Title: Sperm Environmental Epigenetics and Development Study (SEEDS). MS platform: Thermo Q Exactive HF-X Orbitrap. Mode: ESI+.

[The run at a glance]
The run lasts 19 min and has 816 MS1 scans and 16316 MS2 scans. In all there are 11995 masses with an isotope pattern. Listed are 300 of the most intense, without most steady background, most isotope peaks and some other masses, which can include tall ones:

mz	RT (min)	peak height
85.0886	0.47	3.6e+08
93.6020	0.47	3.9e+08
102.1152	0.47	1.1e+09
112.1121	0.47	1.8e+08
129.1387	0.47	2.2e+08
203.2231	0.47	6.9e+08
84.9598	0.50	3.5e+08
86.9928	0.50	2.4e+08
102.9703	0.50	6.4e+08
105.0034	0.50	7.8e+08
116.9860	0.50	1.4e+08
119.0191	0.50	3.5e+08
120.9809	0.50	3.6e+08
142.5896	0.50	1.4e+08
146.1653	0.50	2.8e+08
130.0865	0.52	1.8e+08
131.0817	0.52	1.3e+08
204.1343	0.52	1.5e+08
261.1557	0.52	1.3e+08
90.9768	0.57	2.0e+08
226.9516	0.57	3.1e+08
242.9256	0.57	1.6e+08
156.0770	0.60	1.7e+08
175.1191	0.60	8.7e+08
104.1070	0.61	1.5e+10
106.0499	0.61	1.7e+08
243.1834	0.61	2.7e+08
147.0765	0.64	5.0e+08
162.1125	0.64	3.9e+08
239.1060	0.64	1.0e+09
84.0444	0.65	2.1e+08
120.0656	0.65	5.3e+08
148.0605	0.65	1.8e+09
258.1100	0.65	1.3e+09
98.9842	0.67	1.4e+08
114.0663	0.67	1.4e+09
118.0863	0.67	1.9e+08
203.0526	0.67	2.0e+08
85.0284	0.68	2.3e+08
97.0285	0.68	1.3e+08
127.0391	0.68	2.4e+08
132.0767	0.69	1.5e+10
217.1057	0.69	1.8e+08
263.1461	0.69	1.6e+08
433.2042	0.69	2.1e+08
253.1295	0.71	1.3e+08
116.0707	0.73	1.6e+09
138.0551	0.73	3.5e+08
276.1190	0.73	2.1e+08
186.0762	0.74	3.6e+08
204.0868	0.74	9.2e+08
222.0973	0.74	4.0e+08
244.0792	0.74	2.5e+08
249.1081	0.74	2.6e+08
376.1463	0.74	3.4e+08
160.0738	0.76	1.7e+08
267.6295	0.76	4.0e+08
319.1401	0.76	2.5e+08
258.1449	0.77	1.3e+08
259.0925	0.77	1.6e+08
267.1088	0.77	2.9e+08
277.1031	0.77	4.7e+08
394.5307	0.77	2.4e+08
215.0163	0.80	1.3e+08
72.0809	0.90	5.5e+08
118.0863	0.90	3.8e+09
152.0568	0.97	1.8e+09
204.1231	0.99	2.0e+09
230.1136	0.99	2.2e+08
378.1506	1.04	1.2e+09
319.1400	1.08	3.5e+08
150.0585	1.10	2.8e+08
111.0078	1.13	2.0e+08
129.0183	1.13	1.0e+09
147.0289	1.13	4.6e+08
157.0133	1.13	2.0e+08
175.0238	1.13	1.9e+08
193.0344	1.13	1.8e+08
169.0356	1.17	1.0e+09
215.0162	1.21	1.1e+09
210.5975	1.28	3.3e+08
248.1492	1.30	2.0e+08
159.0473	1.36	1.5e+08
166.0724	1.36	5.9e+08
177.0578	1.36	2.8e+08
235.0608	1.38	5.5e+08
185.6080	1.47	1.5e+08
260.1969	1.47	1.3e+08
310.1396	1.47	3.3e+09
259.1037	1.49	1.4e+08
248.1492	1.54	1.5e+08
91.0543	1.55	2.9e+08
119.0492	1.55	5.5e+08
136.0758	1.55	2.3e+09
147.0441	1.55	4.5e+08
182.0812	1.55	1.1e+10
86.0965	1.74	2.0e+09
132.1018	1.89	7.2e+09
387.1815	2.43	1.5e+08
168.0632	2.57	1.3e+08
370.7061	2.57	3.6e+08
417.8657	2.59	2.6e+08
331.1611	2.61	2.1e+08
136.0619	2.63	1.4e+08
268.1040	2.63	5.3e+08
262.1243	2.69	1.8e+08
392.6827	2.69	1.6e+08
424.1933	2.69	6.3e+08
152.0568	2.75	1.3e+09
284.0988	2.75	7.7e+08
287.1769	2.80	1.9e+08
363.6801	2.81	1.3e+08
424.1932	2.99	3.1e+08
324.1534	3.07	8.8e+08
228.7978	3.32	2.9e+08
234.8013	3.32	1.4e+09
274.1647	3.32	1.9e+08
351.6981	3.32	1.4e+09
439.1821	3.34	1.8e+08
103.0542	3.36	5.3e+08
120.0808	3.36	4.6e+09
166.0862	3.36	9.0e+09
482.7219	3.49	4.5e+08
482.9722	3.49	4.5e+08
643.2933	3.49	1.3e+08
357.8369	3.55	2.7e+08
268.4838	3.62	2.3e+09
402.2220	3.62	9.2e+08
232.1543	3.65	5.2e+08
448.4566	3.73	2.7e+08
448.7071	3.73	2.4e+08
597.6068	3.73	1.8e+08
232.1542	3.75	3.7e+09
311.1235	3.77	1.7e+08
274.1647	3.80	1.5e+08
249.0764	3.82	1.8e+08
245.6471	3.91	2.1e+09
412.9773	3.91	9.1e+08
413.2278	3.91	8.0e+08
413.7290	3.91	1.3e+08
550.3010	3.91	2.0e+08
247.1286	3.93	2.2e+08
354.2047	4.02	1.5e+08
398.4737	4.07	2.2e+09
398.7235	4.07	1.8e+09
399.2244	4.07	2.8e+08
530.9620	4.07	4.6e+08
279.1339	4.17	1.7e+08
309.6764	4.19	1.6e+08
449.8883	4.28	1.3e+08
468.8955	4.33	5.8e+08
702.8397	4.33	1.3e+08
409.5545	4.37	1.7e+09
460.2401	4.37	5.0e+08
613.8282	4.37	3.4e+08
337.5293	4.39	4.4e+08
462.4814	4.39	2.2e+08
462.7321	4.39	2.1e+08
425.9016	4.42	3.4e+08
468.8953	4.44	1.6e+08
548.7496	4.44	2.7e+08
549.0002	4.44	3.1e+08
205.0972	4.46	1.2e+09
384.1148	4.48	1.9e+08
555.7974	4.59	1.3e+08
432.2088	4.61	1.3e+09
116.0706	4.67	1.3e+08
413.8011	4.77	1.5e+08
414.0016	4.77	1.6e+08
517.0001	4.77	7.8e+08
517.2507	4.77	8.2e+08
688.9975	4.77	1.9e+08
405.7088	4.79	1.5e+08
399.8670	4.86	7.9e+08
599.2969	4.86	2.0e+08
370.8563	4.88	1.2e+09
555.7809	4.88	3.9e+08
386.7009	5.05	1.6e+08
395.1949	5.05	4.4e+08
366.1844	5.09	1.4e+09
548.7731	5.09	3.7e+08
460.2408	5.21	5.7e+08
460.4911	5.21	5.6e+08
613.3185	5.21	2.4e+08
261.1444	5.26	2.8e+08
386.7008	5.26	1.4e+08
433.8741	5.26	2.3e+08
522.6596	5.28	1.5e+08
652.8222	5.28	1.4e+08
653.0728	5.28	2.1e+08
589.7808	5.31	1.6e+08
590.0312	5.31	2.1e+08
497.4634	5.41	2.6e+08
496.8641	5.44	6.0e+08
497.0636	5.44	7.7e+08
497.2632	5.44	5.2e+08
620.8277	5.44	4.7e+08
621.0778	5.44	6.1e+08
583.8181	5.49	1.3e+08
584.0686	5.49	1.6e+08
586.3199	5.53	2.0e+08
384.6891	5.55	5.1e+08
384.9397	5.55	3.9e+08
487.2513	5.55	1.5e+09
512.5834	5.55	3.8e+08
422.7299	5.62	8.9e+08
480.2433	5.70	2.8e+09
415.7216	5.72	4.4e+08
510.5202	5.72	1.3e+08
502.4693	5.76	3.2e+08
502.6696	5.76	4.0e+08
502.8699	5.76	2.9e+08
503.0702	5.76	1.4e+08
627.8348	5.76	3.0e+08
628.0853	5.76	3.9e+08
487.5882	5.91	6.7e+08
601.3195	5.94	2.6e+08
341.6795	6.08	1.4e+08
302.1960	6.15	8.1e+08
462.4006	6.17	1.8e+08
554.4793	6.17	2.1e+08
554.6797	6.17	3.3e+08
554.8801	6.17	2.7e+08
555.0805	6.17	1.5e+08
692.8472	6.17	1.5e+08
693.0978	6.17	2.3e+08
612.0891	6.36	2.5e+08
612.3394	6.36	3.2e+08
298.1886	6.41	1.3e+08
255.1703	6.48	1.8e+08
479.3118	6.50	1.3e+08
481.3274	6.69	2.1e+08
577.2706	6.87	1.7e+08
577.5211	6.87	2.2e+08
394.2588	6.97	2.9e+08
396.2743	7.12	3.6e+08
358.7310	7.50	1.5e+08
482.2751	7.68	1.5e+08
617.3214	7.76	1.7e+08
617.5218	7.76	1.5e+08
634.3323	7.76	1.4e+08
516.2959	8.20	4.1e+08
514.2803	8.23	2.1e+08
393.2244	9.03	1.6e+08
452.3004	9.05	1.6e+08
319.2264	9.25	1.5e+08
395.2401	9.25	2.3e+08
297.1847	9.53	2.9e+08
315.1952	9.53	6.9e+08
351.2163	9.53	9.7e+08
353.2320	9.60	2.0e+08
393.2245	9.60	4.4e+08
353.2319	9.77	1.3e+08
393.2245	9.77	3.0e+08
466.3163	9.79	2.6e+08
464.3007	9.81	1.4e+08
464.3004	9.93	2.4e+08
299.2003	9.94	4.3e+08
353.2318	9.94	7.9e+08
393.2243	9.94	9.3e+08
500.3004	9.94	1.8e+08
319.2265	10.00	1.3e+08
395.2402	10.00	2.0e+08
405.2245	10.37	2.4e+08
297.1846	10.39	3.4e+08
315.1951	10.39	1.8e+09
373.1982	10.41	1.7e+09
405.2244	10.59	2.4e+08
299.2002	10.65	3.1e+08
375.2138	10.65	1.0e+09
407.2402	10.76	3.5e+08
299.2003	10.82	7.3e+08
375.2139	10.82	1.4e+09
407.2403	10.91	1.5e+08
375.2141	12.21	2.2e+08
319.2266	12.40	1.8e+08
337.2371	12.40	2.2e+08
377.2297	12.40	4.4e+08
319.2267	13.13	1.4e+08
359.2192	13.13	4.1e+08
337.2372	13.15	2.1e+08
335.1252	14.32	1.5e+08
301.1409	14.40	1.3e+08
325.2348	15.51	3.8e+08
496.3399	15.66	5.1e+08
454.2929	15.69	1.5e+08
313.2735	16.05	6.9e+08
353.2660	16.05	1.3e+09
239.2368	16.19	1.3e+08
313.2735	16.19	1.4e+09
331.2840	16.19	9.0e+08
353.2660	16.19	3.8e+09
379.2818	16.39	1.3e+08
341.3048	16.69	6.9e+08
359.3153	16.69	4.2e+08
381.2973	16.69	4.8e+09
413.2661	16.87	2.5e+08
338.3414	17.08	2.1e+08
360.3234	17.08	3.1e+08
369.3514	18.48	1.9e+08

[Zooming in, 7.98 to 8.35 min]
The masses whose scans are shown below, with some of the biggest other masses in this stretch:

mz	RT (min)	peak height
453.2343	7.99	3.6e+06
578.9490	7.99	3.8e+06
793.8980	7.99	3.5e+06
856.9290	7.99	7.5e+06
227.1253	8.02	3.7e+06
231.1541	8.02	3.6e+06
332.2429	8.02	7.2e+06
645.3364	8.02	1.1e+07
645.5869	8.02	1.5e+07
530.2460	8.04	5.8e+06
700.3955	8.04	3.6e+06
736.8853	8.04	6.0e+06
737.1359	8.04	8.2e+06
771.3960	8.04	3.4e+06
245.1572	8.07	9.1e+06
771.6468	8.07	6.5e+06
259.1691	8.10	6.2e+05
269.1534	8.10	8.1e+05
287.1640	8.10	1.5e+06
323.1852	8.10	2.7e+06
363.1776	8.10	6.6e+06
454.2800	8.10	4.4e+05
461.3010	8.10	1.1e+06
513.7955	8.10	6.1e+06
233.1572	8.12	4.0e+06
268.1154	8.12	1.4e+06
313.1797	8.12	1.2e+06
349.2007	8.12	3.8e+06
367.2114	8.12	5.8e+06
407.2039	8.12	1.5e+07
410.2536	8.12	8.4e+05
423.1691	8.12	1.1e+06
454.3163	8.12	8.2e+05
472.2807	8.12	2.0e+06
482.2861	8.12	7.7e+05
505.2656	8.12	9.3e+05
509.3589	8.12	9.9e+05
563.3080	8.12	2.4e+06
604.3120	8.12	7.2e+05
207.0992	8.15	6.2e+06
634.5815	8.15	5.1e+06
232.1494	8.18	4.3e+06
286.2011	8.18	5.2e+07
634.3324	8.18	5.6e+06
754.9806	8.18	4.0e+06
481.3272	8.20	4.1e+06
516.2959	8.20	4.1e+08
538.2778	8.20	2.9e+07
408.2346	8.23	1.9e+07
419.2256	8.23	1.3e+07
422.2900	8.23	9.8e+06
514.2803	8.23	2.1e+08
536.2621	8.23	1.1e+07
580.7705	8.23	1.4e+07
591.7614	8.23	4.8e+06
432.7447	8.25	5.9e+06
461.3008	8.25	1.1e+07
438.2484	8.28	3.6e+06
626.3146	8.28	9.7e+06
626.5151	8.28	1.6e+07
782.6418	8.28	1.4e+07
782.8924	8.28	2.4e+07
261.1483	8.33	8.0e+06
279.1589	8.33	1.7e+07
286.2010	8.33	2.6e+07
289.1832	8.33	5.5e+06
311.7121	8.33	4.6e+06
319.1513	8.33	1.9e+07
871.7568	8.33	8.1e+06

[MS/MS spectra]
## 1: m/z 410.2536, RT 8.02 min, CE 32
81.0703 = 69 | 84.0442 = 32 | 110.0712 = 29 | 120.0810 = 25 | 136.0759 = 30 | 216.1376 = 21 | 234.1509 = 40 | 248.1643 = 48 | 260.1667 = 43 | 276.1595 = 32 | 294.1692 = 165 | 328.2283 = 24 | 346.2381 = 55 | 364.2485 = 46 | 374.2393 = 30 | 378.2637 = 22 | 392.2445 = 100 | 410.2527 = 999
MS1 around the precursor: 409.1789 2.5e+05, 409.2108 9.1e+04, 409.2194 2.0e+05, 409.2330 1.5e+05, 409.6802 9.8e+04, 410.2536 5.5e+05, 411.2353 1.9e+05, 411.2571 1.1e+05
The ion is C22H36NO6+. (p = 0.99)

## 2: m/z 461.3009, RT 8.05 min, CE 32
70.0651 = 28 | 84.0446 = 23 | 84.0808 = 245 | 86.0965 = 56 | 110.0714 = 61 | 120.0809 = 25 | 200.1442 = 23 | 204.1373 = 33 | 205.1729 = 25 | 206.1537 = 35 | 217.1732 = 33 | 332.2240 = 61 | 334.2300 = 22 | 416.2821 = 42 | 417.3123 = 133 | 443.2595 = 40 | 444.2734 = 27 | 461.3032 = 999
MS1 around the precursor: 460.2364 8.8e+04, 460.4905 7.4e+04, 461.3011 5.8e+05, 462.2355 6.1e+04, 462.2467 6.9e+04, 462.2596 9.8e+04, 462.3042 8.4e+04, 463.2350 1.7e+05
Precursor loses CO2 to 417.3123. Best ion formula, uncertain: C26H41N2O5+. A better scan would help confirm this. (p = 0.81)

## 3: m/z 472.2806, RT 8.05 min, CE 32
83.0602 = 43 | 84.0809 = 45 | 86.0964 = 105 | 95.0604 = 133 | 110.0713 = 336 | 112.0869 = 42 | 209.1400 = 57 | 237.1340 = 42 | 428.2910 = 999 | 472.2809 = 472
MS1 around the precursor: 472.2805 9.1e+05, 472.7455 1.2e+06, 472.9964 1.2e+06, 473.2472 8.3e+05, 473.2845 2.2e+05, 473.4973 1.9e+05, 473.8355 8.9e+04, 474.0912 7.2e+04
Precursor loses CO2 to 428.2910. By mass alone: 110.0713 C5H8N3+, 95.0604 C5H7N2+, 86.0964 C5H12N+. Tentative formulas, best first: C26H38N3O5+, score 0.87. The first would be C26H37N3O5 as [M+H]+. The spectrum may be mixed.

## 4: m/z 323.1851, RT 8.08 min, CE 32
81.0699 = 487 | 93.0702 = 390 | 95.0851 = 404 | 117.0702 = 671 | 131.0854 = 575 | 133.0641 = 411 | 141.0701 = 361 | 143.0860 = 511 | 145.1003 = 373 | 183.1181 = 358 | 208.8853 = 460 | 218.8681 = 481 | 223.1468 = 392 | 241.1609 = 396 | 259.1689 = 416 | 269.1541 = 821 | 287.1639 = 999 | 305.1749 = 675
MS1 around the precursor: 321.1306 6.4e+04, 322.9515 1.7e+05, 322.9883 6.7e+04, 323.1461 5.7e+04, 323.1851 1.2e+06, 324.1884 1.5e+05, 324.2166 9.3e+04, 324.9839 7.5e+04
Best ion formula, uncertain: C18H27O5+. (p = 0.83)

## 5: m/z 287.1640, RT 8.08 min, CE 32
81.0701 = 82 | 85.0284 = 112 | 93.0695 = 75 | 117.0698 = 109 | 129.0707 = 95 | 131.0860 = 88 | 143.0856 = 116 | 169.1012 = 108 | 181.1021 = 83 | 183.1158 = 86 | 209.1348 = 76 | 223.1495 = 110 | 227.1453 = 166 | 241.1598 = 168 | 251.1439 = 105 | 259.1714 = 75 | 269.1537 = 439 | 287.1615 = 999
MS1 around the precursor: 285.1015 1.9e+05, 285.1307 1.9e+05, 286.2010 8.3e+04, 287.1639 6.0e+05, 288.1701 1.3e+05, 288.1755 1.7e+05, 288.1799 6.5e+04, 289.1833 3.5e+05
Comes out with scan 4, which has this ion among its fragments, so it may be a piece broken off in the ion source. From this scan alone: Precursor loses H2O to 269.1537, 2 H2O to 251.1439, CH2O2 to 241.1598. By mass alone: 169.1012 C13H13+, 143.0856 C11H11+, 131.0860 C10H11+, 117.0698 C9H9+, 85.0284 C4H5O2+.

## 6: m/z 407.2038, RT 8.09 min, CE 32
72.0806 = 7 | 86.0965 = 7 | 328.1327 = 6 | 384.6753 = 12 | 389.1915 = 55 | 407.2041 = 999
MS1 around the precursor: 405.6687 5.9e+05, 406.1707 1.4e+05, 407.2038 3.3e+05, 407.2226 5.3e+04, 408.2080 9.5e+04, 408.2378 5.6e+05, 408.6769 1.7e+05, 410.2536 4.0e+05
By mass alone: 86.0965 C5H12N+, 72.0806 C4H10N+. Tentative formulas, best first: C17H31N2O9+, score 0.18.

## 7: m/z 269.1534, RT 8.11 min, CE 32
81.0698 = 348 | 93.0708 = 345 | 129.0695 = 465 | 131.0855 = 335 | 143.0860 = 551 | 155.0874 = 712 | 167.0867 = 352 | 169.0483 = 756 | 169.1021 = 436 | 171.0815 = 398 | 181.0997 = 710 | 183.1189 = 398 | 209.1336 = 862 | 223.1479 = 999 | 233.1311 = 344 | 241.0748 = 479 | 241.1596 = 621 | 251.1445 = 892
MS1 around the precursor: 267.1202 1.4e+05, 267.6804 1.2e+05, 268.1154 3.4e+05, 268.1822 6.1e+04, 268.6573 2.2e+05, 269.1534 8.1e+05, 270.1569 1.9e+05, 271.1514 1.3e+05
Comes out with scan 4, which has this ion among its fragments, so it may be a piece broken off in the ion source. Without that clue: Precursor loses CO to 241.1596, CH2O2 to 223.1479, C2H4O2 to 209.1336. By mass alone: 143.0860 C11H11+, 131.0855 C10H11+, 129.0695 C10H9+, 81.0698 C6H9+.

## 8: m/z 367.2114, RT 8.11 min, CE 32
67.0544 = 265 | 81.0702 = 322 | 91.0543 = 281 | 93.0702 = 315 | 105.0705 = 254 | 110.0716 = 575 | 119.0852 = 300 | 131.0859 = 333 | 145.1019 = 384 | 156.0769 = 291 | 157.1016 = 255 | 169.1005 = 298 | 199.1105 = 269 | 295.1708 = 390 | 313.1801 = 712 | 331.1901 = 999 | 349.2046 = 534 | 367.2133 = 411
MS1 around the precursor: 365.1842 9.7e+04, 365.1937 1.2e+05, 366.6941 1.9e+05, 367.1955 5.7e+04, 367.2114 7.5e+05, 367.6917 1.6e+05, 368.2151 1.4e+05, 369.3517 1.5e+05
The ion is C20H31O6+. (p = 0.99)

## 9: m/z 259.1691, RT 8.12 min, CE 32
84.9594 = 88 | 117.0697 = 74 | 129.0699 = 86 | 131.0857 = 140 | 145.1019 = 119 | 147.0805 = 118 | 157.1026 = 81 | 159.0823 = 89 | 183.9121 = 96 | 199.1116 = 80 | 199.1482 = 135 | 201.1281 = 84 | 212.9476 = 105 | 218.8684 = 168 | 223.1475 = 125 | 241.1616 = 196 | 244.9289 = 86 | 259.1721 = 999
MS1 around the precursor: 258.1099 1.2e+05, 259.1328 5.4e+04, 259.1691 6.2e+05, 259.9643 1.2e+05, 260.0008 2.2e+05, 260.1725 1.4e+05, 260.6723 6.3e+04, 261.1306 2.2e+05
Elutes with scan 4, which has this ion among its fragments, so it may be a piece broken off in the ion source. From this scan alone: Precursor loses 2 H2O to 223.1475, C2H4O2 to 199.1482. By mass alone: 145.1019 C11H13+, 131.0857 C10H11+, 129.0699 C10H9+, 117.0697 C9H9+.

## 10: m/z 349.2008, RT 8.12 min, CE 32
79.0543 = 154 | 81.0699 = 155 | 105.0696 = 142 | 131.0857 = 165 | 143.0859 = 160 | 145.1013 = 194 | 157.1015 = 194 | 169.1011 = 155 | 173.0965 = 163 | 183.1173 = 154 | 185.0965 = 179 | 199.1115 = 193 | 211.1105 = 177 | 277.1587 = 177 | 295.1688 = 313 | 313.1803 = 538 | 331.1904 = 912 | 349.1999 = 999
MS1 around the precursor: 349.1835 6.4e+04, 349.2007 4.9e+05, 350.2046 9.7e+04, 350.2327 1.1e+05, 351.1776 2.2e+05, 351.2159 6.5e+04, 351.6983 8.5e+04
The ion is C20H29O5+. (p = 1.00)

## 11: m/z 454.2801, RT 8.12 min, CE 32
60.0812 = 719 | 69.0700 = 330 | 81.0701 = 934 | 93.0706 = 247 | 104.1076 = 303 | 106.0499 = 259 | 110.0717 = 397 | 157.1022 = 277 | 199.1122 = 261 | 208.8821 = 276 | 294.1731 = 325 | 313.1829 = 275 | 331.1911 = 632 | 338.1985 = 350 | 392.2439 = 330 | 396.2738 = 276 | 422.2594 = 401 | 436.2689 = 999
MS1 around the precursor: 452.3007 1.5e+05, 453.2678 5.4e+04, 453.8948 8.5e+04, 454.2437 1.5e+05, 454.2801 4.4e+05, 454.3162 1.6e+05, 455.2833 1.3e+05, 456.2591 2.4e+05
Precursor loses H2O to 436.2689. Best ion formula, uncertain: C24H40NO7+. (p = 0.81)

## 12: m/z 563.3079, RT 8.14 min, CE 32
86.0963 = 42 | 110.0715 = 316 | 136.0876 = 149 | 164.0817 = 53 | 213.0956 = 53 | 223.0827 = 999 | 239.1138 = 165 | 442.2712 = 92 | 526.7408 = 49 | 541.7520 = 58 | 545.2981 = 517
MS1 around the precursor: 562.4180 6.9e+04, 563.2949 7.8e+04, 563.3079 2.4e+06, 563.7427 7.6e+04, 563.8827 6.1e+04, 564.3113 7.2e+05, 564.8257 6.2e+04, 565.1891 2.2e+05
Precursor loses H2O to 545.2981. By mass alone: 110.0715 C5H8N3+. Tentative formulas, best first: C28H43N4O8+, score 0.55. The first would be C28H42N4O8 as [M+H]+.

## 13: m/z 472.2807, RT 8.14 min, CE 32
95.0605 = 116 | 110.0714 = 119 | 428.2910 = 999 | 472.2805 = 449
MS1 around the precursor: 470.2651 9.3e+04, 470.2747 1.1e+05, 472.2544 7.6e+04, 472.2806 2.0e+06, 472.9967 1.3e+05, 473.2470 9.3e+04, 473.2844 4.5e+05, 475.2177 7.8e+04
Precursor loses CO2 to 428.2910. By mass alone: 110.0714 C5H8N3+, 95.0605 C5H7N2+.

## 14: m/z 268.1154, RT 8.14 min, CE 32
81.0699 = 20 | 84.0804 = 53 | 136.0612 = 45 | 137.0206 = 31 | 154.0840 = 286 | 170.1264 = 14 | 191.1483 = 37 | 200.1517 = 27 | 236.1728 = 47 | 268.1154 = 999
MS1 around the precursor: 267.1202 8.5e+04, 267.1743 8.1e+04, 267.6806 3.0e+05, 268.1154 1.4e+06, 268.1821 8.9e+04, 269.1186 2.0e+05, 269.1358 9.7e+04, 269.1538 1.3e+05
By mass alone: 84.0804 C5H10N+, 81.0699 C6H9+. Tentative formulas, best first: C11H19NNaO5+, score 0.26; C11H17F3NO3+, score 0.09.

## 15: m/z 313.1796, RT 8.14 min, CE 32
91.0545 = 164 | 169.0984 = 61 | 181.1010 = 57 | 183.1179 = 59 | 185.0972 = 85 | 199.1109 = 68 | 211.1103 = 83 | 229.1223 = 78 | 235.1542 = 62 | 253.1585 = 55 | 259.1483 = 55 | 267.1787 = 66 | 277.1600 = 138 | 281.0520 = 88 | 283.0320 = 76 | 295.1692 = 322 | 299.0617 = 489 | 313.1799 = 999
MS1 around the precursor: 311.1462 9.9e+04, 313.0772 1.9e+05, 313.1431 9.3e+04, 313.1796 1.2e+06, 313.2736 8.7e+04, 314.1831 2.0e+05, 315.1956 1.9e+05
Comes out with scan 10, whose fragments include this mass, so it may be a piece formed before the scan. Going by this scan only: Precursor loses H2O to 295.1692, 3 H2O to 259.1483, C2H4O2 to 253.1585. By mass alone: 91.0545 C7H7+.

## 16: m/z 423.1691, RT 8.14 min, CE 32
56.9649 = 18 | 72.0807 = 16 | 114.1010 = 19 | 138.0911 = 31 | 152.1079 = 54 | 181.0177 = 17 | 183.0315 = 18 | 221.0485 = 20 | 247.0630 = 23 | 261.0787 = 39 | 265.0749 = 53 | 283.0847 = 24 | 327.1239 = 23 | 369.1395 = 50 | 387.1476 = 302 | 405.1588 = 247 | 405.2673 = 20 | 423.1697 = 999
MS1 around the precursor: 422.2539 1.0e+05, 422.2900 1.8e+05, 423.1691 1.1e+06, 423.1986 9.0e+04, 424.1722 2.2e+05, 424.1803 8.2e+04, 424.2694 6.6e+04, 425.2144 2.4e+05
Reads as metal adduct ion. (p = 0.51)

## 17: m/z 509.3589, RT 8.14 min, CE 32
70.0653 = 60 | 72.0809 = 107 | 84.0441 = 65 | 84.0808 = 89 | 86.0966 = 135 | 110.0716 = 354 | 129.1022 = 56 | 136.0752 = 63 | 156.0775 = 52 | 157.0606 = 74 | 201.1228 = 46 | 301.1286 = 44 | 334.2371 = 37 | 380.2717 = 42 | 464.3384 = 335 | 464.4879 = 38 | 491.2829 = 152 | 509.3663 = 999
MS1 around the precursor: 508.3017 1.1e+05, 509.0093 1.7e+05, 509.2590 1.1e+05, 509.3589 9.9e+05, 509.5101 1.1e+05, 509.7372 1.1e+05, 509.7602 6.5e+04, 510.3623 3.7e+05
Precursor loses CH3NO to 464.3384. By mass alone: 157.0606 C6H9N2O3+, 110.0716 C5H8N3+, 86.0966 C5H12N+, 84.0808 C5H10N+, 72.0809 C4H10N+.

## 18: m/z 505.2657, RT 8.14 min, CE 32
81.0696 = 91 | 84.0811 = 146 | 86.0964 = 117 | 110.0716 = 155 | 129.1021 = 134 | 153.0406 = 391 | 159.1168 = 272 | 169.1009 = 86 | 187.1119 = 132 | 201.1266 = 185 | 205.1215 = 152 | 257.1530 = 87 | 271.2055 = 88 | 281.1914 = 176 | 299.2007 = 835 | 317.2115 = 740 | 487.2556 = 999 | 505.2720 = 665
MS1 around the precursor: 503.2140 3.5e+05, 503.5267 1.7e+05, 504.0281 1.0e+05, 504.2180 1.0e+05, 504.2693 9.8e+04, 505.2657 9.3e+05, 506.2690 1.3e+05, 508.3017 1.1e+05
Precursor loses H2O to 487.2556. By mass alone: 159.1168 C12H15+, 129.1021 C6H13N2O+, 110.0716 C5H8N3+, 86.0964 C5H12N+, 84.0811 C5H10N+. Tentative formulas, best first: C25H37N4O7+, score 0.67. The first would be C25H36N4O7 as [M+H]+.

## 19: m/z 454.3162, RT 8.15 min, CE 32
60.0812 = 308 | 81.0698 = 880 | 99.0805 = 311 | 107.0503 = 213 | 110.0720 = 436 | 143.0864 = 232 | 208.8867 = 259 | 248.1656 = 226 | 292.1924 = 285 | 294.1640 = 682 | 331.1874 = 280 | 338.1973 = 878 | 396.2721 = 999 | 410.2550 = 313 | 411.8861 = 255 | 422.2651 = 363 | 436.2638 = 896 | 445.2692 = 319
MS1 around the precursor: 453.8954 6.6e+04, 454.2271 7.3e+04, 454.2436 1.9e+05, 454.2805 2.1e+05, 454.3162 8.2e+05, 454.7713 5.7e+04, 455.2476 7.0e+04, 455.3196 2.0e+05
By mass alone: 99.0805 C6H11O+, 81.0698 C6H9+, 60.0812 C3H10N+.

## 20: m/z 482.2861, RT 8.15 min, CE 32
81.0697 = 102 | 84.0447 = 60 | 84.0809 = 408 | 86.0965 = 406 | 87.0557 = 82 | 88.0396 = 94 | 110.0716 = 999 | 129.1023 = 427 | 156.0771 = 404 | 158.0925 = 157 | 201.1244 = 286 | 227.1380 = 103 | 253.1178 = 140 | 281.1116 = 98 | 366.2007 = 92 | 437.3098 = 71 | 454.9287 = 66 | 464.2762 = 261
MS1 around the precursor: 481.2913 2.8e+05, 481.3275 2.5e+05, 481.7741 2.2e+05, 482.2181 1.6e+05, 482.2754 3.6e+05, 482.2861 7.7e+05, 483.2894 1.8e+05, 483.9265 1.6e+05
By mass alone: 156.0771 C6H10N3O2+, 129.1023 C6H13N2O+, 110.0716 C5H8N3+, 86.0965 C5H12N+, 84.0809 C5H10N+. The spectrum may be mixed.

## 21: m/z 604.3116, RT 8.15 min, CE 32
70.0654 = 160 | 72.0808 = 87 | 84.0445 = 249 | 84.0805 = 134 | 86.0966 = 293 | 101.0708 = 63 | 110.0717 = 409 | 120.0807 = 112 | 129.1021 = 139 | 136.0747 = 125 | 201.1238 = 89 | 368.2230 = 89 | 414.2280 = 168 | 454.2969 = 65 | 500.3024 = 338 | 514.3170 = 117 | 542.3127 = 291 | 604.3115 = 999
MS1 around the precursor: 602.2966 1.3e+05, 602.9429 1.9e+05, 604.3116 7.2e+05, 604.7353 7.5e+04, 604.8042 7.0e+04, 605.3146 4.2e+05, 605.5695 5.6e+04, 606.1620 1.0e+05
By mass alone: 129.1021 C6H13N2O+, 110.0717 C5H8N3+, 86.0966 C5H12N+, 84.0445 C4H6NO+, 70.0654 C4H8N+.

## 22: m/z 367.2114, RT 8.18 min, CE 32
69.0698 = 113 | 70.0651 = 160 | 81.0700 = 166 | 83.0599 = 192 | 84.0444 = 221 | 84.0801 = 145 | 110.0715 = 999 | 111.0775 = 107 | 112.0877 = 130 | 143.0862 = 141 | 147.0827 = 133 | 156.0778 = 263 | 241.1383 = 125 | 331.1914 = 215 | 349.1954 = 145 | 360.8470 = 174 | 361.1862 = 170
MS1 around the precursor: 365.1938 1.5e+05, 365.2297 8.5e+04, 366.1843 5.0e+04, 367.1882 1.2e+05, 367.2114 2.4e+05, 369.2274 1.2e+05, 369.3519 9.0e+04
Precursor loses 2 H2O to 331.1914. By mass alone: 110.0715 C5H8N3+, 84.0444 C4H6NO+, 83.0599 C4H7N2+, 81.0700 C6H9+, 70.0651 C4H8N+.

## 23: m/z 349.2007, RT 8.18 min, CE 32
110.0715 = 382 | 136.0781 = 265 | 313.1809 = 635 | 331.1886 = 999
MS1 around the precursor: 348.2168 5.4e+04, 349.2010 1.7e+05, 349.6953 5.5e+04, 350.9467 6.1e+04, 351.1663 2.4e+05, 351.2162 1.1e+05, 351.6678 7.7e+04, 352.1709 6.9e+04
Precursor loses 2 H2O to 313.1809. Best ion formula, uncertain: C20H29O5+.

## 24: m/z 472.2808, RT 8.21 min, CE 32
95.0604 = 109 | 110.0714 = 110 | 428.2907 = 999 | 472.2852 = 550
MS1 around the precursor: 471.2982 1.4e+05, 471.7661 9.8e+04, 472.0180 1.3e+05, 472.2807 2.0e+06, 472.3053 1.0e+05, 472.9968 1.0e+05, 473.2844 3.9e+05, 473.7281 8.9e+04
Precursor loses CO2 to 428.2907. By mass alone: 110.0714 C5H8N3+, 95.0604 C5H7N2+.

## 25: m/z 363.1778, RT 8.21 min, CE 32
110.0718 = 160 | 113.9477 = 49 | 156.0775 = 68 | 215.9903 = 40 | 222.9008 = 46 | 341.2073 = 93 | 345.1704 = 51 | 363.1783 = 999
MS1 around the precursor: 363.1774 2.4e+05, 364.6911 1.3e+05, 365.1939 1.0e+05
The ion is C18H28NaO6+. A better scan would help confirm this.

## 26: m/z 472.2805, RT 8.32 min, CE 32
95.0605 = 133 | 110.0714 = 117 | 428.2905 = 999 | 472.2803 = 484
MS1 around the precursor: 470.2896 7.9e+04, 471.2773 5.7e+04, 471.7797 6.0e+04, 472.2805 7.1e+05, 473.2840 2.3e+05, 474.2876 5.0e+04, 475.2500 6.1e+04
Precursor loses CO2 to 428.2905. By mass alone: 110.0714 C5H8N3+, 95.0605 C5H7N2+.

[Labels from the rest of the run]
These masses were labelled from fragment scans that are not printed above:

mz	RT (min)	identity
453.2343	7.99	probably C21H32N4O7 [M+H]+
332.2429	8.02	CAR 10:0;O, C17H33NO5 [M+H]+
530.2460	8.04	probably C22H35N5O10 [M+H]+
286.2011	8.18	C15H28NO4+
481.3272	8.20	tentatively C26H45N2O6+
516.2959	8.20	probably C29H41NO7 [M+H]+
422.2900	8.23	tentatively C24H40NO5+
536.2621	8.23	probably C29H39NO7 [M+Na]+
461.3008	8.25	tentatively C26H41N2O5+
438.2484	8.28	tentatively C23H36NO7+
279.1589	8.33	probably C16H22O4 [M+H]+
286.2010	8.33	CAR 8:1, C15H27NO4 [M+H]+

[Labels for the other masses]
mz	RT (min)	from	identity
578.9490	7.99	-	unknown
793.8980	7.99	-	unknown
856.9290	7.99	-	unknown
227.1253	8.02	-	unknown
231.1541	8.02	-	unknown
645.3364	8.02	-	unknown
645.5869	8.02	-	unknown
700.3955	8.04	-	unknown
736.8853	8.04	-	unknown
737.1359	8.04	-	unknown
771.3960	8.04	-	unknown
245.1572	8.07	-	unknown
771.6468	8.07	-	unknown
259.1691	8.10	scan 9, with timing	probably an in-source fragment of the molecule that gives 323.1852 (tentatively C18H27O5+)
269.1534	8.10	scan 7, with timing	probably an in-source fragment of the molecule that gives 323.1852 (tentatively C18H27O5+)
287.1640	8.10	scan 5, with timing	probably an in-source fragment of the molecule that gives 323.1852 (tentatively C18H27O5+)
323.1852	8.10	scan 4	tentatively C18H27O5+
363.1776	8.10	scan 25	probably C18H28NaO6+
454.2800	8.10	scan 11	tentatively C24H40NO7+
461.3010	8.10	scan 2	tentatively C26H41N2O5+
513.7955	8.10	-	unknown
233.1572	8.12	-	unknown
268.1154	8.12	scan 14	unknown
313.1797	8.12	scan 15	unknown
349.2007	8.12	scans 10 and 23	C20H29O5+
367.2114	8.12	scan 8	C20H31O6+
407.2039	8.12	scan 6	unknown
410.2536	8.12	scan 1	C22H36NO6+
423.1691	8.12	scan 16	probably a metal adduct ion
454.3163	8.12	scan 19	unknown
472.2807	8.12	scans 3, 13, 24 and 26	unknown
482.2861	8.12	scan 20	unknown
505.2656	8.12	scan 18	unknown
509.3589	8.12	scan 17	unknown
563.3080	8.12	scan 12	unknown
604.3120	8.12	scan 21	unknown
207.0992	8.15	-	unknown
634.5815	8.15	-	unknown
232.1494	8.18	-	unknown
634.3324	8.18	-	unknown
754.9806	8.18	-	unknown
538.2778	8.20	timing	probably [M+Na]+ of the molecule that gives 516.2959 (C29H41NO7)
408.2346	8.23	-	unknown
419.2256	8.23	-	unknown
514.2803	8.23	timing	probably [M+H]+ of the molecule that gives 536.2621 (C29H39NO7)
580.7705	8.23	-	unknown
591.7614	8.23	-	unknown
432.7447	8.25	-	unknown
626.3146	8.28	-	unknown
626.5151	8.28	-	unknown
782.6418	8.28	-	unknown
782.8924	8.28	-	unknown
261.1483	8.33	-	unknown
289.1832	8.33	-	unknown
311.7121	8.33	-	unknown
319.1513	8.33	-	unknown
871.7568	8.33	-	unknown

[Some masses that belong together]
- At 8.20 min, 2 masses probably come from one molecule, C29H41NO7: 516.2959 [M+H]+ and 538.2778 [M+Na]+.
- At 8.23 min, 2 masses probably come from one molecule, C29H39NO7: 536.2621 [M+Na]+ and 514.2803 [M+H]+.